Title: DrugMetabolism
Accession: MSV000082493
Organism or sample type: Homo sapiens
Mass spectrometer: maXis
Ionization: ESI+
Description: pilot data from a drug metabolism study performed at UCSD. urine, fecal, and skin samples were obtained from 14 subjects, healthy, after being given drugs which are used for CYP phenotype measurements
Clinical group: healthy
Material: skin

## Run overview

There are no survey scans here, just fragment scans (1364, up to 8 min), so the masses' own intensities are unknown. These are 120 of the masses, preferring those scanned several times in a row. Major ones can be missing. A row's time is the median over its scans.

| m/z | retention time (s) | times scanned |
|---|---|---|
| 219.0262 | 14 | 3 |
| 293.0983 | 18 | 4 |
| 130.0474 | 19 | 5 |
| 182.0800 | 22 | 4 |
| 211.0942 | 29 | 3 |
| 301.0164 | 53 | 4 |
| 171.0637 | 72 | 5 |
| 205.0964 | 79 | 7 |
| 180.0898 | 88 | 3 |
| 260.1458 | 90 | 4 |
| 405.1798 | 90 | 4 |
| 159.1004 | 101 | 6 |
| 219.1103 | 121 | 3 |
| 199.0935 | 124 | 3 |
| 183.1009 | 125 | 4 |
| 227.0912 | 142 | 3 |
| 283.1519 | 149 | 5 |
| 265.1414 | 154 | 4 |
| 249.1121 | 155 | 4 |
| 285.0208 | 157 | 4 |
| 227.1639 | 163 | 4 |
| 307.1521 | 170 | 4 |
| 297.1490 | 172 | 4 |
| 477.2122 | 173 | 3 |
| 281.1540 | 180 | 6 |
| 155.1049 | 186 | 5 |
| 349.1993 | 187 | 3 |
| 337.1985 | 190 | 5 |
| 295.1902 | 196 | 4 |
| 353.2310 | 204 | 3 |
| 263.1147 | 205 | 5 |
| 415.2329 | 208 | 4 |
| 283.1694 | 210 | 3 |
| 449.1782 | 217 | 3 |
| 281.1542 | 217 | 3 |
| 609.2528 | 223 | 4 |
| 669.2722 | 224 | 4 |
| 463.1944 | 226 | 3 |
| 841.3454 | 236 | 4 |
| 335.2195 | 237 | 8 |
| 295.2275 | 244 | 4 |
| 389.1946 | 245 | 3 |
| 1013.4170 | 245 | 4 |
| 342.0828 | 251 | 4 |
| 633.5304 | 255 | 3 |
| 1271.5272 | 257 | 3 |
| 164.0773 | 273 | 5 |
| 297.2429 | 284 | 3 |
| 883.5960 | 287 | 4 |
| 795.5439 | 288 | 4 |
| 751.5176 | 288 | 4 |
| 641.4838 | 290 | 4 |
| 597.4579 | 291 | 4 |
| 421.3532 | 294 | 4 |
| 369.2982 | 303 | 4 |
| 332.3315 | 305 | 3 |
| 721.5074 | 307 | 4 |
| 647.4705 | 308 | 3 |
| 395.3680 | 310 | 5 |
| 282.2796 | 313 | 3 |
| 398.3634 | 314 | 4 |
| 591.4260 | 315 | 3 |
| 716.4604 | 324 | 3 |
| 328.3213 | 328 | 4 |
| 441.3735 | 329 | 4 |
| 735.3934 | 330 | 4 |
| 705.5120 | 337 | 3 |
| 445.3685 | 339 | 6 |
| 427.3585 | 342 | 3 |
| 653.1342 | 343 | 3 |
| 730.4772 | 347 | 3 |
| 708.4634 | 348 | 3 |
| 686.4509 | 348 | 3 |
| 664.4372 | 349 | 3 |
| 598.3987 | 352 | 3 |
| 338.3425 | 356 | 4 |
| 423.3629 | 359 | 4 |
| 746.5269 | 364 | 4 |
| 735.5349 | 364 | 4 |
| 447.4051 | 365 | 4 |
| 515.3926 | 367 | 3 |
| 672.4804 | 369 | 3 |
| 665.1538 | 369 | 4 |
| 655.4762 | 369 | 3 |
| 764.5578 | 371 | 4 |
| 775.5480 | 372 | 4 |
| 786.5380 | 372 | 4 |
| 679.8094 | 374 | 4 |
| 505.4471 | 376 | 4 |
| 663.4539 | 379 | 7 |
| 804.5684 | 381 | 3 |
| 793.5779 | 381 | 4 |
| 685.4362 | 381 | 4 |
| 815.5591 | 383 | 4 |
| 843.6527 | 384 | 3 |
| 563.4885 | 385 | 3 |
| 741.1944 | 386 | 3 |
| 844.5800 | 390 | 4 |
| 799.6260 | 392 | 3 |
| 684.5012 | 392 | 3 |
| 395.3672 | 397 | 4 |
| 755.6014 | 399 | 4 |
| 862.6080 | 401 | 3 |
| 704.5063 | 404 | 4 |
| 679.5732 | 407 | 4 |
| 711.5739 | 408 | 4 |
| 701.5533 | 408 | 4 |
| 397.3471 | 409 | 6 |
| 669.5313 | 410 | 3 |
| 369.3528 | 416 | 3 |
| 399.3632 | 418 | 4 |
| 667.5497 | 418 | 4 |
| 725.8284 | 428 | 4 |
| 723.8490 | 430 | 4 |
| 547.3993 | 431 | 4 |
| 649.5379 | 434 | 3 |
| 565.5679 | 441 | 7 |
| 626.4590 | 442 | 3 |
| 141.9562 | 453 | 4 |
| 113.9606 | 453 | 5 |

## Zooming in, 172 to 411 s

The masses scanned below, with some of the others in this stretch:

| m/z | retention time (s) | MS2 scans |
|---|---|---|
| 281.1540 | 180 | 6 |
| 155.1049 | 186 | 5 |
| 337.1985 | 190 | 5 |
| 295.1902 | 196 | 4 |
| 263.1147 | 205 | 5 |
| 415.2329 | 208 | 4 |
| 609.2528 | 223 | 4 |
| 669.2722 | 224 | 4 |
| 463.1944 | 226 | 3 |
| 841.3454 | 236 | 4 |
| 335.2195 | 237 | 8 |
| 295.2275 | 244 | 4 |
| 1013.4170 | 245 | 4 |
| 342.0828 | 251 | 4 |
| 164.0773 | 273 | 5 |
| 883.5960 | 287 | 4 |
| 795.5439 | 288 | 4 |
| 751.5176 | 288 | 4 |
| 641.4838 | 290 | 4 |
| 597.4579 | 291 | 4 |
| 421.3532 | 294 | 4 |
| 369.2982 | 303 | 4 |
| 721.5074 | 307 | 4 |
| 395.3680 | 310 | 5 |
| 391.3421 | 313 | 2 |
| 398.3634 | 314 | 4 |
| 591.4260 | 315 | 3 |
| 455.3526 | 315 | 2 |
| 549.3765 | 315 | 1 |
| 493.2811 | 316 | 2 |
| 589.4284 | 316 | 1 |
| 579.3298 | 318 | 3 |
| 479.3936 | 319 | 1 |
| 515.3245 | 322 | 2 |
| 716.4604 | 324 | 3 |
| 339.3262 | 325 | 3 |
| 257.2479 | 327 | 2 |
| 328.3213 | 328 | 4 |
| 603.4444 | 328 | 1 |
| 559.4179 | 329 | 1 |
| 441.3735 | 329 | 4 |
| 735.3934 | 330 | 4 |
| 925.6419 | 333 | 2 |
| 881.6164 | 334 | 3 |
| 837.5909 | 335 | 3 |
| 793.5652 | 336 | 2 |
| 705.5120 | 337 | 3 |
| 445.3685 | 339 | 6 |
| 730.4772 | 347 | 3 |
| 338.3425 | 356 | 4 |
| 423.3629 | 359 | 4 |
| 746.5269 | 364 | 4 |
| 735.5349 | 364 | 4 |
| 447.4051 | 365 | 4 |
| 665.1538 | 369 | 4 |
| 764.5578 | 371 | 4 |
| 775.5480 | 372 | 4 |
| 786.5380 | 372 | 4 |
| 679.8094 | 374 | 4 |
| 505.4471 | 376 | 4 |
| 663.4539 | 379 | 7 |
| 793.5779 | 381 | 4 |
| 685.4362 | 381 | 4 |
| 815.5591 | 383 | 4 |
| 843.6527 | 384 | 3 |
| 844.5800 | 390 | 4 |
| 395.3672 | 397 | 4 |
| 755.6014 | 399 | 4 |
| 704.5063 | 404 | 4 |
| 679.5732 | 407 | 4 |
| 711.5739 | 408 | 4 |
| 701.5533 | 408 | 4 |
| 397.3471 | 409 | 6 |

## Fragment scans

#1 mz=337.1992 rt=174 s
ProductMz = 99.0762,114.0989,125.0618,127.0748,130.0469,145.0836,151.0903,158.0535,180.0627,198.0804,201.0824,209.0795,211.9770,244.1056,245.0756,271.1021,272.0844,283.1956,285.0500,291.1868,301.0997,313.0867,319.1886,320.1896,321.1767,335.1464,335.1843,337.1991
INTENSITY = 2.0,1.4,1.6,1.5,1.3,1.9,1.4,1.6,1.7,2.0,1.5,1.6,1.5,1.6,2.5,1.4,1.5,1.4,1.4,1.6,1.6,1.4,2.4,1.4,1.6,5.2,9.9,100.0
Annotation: Losses from the precursor: H2O to 319.1886. Ion formula probably C17H30NaO5+. The call may need more than this one scan.

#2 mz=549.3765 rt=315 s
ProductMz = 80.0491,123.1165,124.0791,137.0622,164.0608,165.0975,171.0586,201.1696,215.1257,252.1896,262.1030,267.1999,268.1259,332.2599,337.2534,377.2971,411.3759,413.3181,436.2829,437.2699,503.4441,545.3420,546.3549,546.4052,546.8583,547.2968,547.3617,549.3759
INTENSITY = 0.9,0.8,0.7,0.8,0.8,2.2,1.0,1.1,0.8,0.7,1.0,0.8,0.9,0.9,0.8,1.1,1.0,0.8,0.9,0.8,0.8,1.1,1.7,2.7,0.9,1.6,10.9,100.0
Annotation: Ion formula probably C32H53O7+. This scan alone may not settle the call.

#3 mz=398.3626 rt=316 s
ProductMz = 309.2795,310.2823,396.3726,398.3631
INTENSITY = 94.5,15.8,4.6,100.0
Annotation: Tentatively CCCCCCCCC=CCCCCCCCC(=O)OCC[N+](C)(C)CCO or a related isomer (C24H48NO3, [M]+). Estimated probability 0.58.

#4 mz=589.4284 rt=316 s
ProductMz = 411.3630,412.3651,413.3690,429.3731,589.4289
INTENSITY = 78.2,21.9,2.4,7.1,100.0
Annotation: Ion formula probably C30H62NaO9+. This ion alone may not settle the call.

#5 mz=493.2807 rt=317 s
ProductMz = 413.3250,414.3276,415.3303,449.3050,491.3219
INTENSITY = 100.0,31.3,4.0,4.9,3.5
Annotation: Losses from the precursor: SO3 to 413.3250. C22H46NaO8S+; most likely C22H46O8S as [M+Na]+. No structure assigned. Estimated probability 0.78. Class: Organic sulfuric acids and derivatives. This scan alone may not settle the call.
Candidates for C22H46O8S [M+Na]+, with the chance of each: CCCCCCCCCCCCCCOCCOCCOCCOCCOS(=O)(=O)O: 36%; not listed: 64%

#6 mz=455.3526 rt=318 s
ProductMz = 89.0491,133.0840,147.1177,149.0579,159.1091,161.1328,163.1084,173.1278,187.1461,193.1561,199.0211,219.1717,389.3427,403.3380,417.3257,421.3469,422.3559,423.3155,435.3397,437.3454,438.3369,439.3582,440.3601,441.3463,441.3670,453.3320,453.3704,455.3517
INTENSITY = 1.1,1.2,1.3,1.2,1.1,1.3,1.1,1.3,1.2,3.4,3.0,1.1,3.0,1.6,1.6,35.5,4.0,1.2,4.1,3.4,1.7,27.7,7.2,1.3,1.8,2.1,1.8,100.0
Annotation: Ion formula probably C30H47O3+. This scan alone may not settle the call.

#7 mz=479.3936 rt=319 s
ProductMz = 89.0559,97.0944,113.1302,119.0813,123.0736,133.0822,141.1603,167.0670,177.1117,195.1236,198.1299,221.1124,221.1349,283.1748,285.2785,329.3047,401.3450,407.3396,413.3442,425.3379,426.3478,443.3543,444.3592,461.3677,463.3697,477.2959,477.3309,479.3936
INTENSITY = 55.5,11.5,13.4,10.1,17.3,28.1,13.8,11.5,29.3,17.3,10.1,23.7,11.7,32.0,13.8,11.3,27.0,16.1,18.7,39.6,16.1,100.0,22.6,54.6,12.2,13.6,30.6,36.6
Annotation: Losses from the precursor: C6H6 to 401.3450. Peaks explained: 329.3047 C20H41O3+, 285.2785 C18H37O2+, 283.1748 C12H27O7+, 195.1236 C8H19O5+. Ion formula probably C26H55O7+. Much of the strong signal is not assigned to this ion.

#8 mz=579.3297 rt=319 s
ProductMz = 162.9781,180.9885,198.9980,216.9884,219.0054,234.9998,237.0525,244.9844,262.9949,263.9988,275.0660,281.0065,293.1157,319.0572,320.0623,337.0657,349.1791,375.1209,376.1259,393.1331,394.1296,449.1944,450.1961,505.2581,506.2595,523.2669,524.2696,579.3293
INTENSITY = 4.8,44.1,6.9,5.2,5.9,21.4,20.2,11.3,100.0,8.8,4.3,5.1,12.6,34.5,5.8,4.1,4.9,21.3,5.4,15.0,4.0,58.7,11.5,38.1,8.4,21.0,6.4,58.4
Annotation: Losses from the precursor: C4H8 to 523.2669. Ion formula probably C28H52O10P+. Estimated probability 0.67.

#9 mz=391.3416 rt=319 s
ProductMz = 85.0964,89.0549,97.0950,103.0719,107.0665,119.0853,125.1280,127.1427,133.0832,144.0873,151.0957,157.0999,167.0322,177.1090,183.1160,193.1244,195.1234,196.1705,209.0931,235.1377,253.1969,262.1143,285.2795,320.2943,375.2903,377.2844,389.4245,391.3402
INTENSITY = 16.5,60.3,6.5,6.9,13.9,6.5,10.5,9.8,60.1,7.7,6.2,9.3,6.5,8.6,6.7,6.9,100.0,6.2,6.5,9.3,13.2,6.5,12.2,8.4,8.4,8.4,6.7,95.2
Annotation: Fragment formulas: 285.2795 C18H37O2+, 195.1234 C8H19O5+. Ion formula probably C22H47O5+.

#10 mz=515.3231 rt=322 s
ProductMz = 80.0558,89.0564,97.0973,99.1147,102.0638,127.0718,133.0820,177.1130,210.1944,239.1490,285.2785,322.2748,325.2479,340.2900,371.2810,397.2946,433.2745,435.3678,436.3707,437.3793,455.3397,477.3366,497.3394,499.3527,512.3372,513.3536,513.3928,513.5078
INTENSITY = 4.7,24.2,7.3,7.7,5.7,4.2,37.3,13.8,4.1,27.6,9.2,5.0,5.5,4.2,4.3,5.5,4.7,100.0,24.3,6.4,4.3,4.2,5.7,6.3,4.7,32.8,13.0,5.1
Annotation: Losses from the precursor: SO3 to 435.3678. Fragments with one fitting formula: 99.1147 C7H15+. Formula: undetermined. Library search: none.

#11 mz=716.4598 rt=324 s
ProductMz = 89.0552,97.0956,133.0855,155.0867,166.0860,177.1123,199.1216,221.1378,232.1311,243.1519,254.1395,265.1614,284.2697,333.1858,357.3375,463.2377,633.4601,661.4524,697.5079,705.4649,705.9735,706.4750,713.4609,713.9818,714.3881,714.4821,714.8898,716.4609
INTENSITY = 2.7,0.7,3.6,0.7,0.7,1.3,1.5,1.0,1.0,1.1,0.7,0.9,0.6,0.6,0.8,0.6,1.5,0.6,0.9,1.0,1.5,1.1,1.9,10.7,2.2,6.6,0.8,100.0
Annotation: Ion formula probably C34H70NO12S+. This scan alone may not settle the call.

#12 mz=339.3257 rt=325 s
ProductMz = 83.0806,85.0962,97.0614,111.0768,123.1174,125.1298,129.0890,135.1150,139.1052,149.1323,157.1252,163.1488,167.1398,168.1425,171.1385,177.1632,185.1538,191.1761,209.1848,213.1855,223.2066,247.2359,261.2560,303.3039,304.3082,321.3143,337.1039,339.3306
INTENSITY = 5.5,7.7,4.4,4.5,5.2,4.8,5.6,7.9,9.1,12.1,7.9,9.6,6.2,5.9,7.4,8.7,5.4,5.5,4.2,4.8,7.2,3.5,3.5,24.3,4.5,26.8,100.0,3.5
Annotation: Losses from the precursor: H2O to 321.3143, 2 H2O to 303.3039. Ion formula probably C22H43O2+. Much of the strong signal is not assigned to this ion.

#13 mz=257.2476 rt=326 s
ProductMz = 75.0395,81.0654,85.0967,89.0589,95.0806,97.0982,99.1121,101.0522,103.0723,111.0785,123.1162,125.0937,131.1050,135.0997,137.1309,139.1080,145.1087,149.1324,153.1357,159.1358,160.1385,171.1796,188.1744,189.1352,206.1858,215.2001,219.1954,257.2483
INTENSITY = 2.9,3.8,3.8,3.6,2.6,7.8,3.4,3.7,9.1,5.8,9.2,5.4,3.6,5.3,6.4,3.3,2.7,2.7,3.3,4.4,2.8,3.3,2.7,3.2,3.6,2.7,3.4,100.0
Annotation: Losses from the precursor: C3H6 to 215.2001. Composition C16H33O2+; not identified further.

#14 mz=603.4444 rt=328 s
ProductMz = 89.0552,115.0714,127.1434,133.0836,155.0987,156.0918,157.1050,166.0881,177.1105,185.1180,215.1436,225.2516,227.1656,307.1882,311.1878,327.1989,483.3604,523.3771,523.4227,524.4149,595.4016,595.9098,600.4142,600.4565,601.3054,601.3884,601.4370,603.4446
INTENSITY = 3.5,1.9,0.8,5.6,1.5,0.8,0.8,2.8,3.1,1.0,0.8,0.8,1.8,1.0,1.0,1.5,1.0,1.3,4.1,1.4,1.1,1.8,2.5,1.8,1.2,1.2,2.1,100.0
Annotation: Composition C31H64NaO9+; not identified further. This ion alone may not settle the call.

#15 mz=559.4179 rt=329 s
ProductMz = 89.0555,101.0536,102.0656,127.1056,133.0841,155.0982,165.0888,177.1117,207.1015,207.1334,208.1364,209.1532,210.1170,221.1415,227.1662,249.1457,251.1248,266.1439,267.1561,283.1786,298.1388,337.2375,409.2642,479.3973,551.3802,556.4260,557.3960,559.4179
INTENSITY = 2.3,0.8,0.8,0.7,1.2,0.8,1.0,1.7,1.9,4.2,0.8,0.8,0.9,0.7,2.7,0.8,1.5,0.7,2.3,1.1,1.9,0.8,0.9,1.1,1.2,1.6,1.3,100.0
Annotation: Composition C29H60NaO8+; not identified further. This ion alone may not settle the call.

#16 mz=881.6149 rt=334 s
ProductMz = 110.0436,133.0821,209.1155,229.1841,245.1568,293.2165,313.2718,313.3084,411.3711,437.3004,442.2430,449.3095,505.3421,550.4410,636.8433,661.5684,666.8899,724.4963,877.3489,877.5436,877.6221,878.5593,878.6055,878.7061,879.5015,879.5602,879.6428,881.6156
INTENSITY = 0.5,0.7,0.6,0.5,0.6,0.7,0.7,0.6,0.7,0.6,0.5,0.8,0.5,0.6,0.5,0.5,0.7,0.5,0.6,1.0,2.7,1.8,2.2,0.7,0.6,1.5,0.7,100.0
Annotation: Ion formula probably C44H90NaO15+. This ion alone may not settle the call.

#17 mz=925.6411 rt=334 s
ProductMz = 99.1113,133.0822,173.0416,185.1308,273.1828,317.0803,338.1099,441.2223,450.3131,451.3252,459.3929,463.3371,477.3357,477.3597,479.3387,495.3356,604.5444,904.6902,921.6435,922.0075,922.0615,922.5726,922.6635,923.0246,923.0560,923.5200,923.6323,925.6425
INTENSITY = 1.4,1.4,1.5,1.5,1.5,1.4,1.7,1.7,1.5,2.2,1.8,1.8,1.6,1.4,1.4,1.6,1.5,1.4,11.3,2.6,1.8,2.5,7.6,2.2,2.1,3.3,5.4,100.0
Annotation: Ion formula probably C46H94NaO16+. This ion alone may not settle the call.

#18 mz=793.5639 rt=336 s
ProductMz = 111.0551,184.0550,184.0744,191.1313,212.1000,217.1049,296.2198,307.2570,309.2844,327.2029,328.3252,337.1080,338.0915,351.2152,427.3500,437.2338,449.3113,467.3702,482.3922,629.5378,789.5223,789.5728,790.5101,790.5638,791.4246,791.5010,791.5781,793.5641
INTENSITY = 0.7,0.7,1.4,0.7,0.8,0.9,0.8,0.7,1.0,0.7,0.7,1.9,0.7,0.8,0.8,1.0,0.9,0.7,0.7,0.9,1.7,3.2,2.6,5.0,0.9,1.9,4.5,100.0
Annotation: Composition C40H82NaO13+; not identified further. This ion alone may not settle the call.

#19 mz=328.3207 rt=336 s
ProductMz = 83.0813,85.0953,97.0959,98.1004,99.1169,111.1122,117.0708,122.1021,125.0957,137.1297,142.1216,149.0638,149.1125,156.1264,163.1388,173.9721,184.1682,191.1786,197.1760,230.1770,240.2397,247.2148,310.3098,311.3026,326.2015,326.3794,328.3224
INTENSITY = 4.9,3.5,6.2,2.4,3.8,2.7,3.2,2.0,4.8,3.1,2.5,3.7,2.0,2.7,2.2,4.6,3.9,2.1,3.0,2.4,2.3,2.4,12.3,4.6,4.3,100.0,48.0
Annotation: Losses from the precursor: H2O to 310.3098. Ion formula probably C20H42NO2+.

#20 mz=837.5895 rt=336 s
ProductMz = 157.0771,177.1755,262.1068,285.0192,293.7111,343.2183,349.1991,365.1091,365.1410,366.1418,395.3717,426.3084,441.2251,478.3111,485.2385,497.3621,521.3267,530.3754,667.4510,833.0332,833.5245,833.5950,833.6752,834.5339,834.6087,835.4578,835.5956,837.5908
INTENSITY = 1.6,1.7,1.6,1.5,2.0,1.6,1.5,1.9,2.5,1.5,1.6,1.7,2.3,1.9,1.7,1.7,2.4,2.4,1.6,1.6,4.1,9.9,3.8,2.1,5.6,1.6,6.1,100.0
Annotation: Ion formula probably C42H86NaO14+. This ion alone may not settle the call.

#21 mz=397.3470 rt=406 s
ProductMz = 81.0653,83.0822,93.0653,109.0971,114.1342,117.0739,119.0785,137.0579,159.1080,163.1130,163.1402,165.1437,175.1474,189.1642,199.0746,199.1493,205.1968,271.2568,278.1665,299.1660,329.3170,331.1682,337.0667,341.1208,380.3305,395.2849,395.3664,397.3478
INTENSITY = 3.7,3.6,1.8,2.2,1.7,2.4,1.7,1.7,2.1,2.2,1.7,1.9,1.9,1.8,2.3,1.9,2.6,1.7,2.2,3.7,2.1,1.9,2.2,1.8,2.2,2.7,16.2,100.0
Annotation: Ion formula probably C28H45O+. This scan alone may not settle the call.

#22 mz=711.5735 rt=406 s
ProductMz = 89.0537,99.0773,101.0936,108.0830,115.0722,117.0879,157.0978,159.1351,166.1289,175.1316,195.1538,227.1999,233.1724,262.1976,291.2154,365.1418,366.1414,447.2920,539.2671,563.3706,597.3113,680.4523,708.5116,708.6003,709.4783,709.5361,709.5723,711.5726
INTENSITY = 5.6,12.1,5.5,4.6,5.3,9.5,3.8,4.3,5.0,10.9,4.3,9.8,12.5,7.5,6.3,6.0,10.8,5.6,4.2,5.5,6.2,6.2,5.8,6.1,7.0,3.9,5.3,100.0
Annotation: Ion formula probably C42H79O8+. This ion alone may not settle the call.

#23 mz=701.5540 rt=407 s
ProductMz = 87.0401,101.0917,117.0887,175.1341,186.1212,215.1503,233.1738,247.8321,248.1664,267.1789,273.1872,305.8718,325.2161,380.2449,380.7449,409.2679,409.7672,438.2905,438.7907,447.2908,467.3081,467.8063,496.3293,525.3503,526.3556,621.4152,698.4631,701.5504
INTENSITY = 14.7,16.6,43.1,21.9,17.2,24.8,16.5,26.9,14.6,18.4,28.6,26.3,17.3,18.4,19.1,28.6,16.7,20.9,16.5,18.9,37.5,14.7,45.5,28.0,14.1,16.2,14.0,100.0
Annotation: Ion formula probably C38H78NaO9+. This ion alone may not settle the call. Much of the strong signal is not assigned to this ion.

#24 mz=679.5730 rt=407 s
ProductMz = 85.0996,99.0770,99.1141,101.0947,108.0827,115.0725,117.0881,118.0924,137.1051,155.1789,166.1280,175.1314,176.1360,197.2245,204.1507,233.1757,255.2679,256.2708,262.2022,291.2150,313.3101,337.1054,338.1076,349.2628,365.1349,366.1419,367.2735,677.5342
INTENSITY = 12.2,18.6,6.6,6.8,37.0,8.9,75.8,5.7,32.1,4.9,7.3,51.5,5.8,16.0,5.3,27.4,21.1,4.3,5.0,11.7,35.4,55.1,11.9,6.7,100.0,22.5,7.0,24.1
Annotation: Fragments: 313.3101 C20H41O2+, 255.2679 C17H35O+, 233.1757 C12H25O4+, 197.2245 C14H29+, 175.1314 C9H19O3+, 85.0996 C6H13+. Ion formula probably C38H79O9+.

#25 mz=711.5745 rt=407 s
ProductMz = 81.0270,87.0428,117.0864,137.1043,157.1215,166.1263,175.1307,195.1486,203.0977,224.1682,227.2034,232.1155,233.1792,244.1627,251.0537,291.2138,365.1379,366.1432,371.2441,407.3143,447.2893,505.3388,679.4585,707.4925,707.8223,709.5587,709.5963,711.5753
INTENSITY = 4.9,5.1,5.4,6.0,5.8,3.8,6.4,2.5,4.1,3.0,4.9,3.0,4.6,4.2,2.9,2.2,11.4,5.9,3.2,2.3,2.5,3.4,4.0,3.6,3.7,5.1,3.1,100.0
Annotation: Ion formula probably C42H79O8+. This ion alone may not settle the call.

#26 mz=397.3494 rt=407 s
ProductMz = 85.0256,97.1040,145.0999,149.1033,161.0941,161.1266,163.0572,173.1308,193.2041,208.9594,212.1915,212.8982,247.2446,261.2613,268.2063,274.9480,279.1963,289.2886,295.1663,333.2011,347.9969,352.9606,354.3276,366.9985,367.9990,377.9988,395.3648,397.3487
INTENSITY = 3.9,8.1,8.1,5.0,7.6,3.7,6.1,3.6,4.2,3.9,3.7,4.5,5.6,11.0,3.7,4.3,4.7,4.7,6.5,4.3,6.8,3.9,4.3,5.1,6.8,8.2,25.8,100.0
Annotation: Ion formula probably C28H45O+. This scan alone may not settle the call.

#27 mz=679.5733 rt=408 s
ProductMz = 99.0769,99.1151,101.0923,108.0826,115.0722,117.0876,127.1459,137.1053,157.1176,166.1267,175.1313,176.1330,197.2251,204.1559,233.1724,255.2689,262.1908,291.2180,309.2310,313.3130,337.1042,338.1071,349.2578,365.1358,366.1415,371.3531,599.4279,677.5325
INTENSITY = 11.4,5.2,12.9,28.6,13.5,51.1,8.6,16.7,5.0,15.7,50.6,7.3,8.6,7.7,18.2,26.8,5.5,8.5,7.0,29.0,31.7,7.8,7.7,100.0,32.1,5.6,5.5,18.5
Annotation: Ion formula probably C38H79O9+.

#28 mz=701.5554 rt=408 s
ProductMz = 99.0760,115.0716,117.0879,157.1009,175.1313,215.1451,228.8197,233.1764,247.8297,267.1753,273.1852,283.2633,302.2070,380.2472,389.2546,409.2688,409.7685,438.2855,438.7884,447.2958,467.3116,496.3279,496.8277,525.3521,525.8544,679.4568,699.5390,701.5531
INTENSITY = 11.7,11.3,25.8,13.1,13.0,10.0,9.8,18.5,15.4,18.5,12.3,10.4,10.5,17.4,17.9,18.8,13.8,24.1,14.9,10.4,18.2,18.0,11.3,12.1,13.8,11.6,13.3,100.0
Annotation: Ion formula probably C38H78NaO9+. This ion alone may not settle the call.

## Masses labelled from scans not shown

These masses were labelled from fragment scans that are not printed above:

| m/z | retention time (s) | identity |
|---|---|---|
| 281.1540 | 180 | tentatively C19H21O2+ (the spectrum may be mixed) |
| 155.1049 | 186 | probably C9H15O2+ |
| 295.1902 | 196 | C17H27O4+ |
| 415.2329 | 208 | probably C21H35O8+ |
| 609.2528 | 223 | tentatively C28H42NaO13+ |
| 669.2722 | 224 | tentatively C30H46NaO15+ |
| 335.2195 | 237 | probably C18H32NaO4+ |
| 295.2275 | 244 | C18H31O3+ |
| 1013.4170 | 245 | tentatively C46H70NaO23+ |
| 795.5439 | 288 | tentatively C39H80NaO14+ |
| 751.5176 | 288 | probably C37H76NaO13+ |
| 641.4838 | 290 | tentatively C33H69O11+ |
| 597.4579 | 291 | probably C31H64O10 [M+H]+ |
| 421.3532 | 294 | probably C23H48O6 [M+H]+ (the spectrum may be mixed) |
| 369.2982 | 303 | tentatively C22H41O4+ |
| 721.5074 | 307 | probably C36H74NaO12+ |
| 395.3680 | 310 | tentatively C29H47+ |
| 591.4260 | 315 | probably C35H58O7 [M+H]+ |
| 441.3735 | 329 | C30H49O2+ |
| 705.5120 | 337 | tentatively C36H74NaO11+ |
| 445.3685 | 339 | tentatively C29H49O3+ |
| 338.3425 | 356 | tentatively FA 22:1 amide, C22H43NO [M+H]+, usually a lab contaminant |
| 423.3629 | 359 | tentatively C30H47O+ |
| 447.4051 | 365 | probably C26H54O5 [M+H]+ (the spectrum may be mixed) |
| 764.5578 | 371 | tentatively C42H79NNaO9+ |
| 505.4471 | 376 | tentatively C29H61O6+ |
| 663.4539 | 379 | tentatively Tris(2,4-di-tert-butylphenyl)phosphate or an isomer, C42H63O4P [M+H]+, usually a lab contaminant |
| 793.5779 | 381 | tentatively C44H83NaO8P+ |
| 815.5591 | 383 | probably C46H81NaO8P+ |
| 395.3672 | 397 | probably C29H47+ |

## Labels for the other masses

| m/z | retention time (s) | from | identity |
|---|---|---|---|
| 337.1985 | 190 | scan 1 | tentatively C17H30NaO5+ |
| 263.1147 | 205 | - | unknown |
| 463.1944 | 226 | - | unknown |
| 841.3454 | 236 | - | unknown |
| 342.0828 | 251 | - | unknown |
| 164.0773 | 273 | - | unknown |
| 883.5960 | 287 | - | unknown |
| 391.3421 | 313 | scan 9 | tentatively C22H47O5+ |
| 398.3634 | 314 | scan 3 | tentatively CCCCCCCCC=CCCCCCCCC(=O)OCC[N+](C)(C)CCO or an isomer, C24H48NO3 [M]+, usually a lab contaminant |
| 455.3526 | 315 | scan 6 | tentatively C30H47O3+ |
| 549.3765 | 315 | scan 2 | tentatively C32H53O7+ |
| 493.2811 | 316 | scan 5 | probably C22H46O8S [M+Na]+ |
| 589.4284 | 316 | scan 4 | tentatively C30H62NaO9+ |
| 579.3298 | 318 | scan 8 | tentatively C28H52O10P+ |
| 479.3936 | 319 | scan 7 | tentatively C26H55O7+ (the spectrum may be mixed) |
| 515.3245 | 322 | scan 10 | unknown |
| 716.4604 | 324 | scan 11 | tentatively C34H70NO12S+, in a PEG-type series, so probably a contaminant |
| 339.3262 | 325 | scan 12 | tentatively C22H43O2+ (the spectrum may be mixed) |
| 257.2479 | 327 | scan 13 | probably C16H33O2+ |
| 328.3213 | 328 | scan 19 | tentatively C20H42NO2+ |
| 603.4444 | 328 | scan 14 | probably C31H64NaO9+ |
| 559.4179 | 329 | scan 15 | probably C29H60NaO8+ |
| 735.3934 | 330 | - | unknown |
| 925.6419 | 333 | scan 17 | tentatively C46H94NaO16+ |
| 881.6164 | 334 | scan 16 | tentatively C44H90NaO15+ |
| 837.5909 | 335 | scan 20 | tentatively C42H86NaO14+ |
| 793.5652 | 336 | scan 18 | probably C40H82NaO13+ |
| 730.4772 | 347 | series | probably an ethoxylated polymer, in a series with steps of C2H4O |
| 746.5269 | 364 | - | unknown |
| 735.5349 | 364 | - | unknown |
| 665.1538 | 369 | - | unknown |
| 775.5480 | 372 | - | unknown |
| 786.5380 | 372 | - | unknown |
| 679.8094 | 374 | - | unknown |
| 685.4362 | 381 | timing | probably [M+Na]+ of the molecule that gives 663.4539 (tentatively Tris(2,4-di-tert-butylphenyl)phosphate or an isomer), usually a lab contaminant |
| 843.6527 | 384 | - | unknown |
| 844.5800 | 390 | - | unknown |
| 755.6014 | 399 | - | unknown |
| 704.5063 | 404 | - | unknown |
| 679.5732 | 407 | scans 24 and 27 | tentatively C38H79O9+ |
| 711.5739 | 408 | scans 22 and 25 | tentatively C42H79O8+ |
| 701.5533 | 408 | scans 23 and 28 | tentatively C38H78NaO9+ (the spectrum may be mixed) |
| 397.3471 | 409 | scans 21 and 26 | tentatively C28H45O+ |

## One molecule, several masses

- At 379 s, 2 masses probably come from one molecule, tentatively Tris(2,4-di-tert-butylphenyl)phosphate or an isomer (C42H63O4P), usually a lab contaminant: 663.4539 [M+H]+ and 685.4362 [M+Na]+.